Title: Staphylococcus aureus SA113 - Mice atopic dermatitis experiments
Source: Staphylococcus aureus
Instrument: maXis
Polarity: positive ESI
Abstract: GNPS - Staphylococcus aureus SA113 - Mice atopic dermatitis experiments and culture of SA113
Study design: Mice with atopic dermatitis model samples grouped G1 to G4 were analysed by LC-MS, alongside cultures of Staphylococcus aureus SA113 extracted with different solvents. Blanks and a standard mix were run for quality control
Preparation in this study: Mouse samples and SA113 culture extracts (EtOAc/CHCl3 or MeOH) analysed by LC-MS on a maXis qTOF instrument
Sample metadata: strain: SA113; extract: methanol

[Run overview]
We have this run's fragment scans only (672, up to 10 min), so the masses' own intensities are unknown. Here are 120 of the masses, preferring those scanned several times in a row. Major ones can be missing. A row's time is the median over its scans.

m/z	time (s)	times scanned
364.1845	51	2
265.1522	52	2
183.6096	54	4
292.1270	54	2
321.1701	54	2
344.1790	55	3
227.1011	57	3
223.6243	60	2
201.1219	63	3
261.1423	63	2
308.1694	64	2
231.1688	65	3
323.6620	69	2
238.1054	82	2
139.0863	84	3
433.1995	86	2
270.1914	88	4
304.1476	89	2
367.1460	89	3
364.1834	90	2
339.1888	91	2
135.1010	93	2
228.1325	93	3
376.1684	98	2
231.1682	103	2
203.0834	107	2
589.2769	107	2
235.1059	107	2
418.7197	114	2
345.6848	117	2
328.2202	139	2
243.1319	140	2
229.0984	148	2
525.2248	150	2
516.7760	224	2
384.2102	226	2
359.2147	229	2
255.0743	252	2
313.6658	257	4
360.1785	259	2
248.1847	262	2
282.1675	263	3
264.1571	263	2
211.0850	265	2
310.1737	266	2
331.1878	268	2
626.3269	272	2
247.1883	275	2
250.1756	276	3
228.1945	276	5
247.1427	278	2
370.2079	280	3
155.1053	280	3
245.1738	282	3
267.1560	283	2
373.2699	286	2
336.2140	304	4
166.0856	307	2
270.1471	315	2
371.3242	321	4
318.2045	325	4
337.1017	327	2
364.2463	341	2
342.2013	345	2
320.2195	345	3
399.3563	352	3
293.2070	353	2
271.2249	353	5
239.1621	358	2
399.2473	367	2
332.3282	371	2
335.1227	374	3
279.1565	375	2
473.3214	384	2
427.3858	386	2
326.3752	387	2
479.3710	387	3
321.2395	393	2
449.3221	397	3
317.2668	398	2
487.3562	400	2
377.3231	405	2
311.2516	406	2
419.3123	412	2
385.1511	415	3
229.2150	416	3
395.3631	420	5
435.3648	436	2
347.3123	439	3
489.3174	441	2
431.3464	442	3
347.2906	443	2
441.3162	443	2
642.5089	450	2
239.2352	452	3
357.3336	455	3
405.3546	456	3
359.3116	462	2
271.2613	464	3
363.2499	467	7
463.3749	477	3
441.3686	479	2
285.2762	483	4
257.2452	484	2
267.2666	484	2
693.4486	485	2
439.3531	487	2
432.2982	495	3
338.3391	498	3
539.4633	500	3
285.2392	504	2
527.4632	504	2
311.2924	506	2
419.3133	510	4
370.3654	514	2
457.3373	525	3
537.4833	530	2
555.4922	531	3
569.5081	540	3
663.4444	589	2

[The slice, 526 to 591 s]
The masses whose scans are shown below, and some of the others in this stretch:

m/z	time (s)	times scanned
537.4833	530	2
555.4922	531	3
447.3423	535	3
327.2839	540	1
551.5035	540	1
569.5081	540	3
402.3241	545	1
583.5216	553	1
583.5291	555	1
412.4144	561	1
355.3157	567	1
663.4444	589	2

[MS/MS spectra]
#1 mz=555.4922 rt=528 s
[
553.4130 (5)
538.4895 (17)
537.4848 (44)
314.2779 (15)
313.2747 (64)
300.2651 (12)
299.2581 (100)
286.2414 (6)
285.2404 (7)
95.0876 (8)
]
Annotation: Ion C34H67O5+, likely [M+H]+ of C34H66O5; structure open. (p = 0.97).
Assigned peaks: 537.4848: C34H65O4+ | 313.2747: C19H37O3+ | 299.2581: C18H35O3+ | 285.2404: C17H33O3+

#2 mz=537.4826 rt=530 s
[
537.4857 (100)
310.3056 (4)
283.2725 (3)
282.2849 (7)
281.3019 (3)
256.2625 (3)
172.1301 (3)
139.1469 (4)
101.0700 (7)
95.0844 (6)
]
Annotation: The ion is C34H65O4+. This ion alone may not settle the call.

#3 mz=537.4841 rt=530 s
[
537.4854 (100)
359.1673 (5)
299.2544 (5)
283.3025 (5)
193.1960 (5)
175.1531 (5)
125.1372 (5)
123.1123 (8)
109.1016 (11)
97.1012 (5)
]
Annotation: Best ion formula, uncertain: C34H65O4+.

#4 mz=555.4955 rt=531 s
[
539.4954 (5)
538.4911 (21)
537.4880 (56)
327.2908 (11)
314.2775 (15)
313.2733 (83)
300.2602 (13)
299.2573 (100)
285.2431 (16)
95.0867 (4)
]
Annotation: Ion C34H67O5+, likely [M+H]+ of C34H66O5; structure open. (p = 0.99). Likely class: Glycerolipids.
Assigned peaks: 537.4880: C34H65O4+ | 327.2908: C20H39O3+ | 313.2733: C19H37O3+ | 299.2573: C18H35O3+ | 285.2431: C17H33O3+ | 95.0867: C7H11+

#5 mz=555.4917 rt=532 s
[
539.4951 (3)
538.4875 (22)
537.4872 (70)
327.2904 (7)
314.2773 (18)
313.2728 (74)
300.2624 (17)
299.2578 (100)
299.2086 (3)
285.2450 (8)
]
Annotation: Ion C34H67O5+, likely [M+H]+ of C34H66O5; structure open. (p = 0.98). Likely class: Glycerolipids.
Assigned peaks: 537.4872: C34H65O4+ | 327.2904: C20H39O3+ | 313.2728: C19H37O3+ | 299.2578: C18H35O3+ | 285.2450: C17H33O3+

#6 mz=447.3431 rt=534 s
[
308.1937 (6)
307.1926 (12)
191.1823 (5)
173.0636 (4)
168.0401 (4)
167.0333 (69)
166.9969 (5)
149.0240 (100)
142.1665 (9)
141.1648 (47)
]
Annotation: Ion C28H47O4+, likely [M+H]+ of C28H46O4; structure open. (p = 0.89).
Chance of each structure for C28H46O4 [M+H]+: bis(3-ethyl-2-methylheptan-2-yl) benzene-1,2-dicarboxylate, CCCCC(CC)C(C)(C)OC(=O)c1ccccc1C(=O)OC(C)(C)C(CC)CCCC, p=0.07 | bis(2-propylheptyl) benzene-1,2-dicarboxylate, CCCCCC(CCC)COC(=O)c1ccccc1C(=O)OCC(CCC)CCCCC, p=0.06 | CC(CCC(=O)OC(C)(C)C)C1CCC2C3C(O)CC4CC(=O)CCC4(C)C3CCC12C, p=0.05 | something else, p=0.82
Assigned peaks: 307.1926: C18H27O4+ | 167.0333: C8H7O4+ | 149.0240: C8H5O3+ | 141.1648: C10H21+

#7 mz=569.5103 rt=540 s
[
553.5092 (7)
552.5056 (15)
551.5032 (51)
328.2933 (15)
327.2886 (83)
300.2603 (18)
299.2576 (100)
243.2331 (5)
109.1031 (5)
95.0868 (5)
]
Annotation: Best ion formula, uncertain: C35H69O5+.
Assigned peaks: 551.5032: C35H67O4+ | 327.2886: C20H39O3+ | 299.2576: C18H35O3+ | 243.2331: C15H31O2+ | 109.1031: C8H13+ | 95.0868: C7H11+

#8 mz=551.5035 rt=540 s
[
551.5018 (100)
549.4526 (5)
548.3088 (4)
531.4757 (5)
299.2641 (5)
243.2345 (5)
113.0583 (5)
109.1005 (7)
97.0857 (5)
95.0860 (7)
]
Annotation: Best ion formula, uncertain: C35H67O4+. This ion alone may not settle the call.

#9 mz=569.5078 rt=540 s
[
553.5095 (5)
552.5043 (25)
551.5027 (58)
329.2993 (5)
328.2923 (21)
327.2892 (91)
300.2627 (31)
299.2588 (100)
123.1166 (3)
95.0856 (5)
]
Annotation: Best ion formula, uncertain: C35H69O5+.
Assigned peaks: 551.5027: C35H67O4+ | 327.2892: C20H39O3+ | 299.2588: C18H35O3+ | 95.0856: C7H11+

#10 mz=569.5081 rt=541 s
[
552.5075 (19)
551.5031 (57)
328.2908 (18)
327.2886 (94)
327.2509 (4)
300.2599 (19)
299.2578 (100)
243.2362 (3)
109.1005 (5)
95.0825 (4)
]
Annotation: Best ion formula, uncertain: C35H69O5+.
Assigned peaks: 551.5031: C35H67O4+ | 327.2886: C20H39O3+ | 299.2578: C18H35O3+ | 109.1005: C8H13+

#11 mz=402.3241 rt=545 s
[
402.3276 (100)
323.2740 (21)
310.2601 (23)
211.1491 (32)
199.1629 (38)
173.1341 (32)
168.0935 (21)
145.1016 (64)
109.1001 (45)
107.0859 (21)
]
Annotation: By mass alone: 145.1016 C11H13+, 107.0859 C8H11+. Formula: undetermined. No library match.

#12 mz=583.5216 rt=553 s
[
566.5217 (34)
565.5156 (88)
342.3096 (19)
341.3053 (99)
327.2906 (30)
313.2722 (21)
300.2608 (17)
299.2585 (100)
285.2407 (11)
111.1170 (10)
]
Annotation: Best ion formula, uncertain: C36H71O5+.
Assigned peaks: 565.5156: C36H69O4+ | 341.3053: C21H41O3+ | 327.2906: C20H39O3+ | 313.2722: C19H37O3+ | 299.2585: C18H35O3+ | 285.2407: C17H33O3+ | 111.1170: C8H15+

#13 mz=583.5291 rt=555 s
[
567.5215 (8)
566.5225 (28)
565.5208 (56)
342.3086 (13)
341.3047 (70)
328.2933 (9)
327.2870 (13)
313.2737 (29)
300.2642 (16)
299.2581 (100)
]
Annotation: Best ion formula, uncertain: C36H71O5+.
Assigned peaks: 565.5208: C36H69O4+ | 341.3047: C21H41O3+ | 327.2870: C20H39O3+ | 313.2737: C19H37O3+ | 299.2581: C18H35O3+

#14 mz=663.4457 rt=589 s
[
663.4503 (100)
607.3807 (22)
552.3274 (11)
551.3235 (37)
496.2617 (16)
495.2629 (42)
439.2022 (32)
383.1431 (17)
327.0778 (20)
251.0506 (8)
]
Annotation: [M+H]+ of C42H63O4P; a weak lead is Tris(2,4-di-tert-butylphenyl)phosphate, CC(C)(C)c1ccc(OP(=O)(Oc2ccc(C(C)(C)C)cc2C(C)(C)C)Oc2ccc(C(C)(C)C)cc2C(C)(C)C)c(C(C)(C)C)c1 or something close to it. (p = 0.59).
Chance of each structure for C42H63O4P [M+H]+: Tris(2,4-di-tert-butylphenyl)phosphate, CC(C)(C)c1ccc(OP(=O)(Oc2ccc(C(C)(C)C)cc2C(C)(C)C)Oc2ccc(C(C)(C)C)cc2C(C)(C)C)c(C(C)(C)C)c1, p=0.17 | tris(3,5-ditert-butylphenyl) phosphate, CC(C)(C)c1cc(OP(=O)(Oc2cc(C(C)(C)C)cc(C(C)(C)C)c2)Oc2cc(C(C)(C)C)cc(C(C)(C)C)c2)cc(C(C)(C)C)c1, p=0.06 | tris(3,4-ditert-butylphenyl) phosphate, CC(C)(C)c1ccc(OP(=O)(Oc2ccc(C(C)(C)C)c(C(C)(C)C)c2)Oc2ccc(C(C)(C)C)c(C(C)(C)C)c2)cc1C(C)(C)C, p=0.05 | tris(2,5-ditert-butylphenyl) phosphate, CC(C)(C)c1ccc(C(C)(C)C)c(OP(=O)(Oc2cc(C(C)(C)C)ccc2C(C)(C)C)Oc2cc(C(C)(C)C)ccc2C(C)(C)C)c1, p=0.04 | something else, p=0.68
Assigned peaks: 663.4503: C42H64O4P+ (precursor) | 495.2629: C30H40O4P+ | 439.2022: C26H32O4P+ | 383.1431: C22H24O4P+ | 327.0778: C18H16O4P+

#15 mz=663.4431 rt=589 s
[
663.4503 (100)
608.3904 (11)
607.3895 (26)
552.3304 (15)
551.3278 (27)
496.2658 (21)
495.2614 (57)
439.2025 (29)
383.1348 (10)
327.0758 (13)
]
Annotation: Likely Tris(2,4-di-tert-butylphenyl)phosphate, CC(C)(C)c1ccc(OP(=O)(Oc2ccc(C(C)(C)C)cc2C(C)(C)C)Oc2ccc(C(C)(C)C)cc2C(C)(C)C)c(C(C)(C)C)c1 (C42H63O4P, [M+H]+).

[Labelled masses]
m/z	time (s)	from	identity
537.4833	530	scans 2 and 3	probably C34H65O4+
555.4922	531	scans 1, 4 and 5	probably C34H66O5 [M+H]+
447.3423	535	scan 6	probably C28H46O4 [M+H]+
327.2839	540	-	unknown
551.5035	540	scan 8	tentatively C35H67O4+
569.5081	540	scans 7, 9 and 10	tentatively C35H69O5+
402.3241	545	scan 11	unknown
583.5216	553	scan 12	tentatively C36H71O5+
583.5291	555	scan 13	tentatively C36H71O5+
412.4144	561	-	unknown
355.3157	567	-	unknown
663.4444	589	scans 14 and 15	likely Tris(2,4-di-tert-butylphenyl)phosphate, C42H63O4P [M+H]+, usually a lab contaminant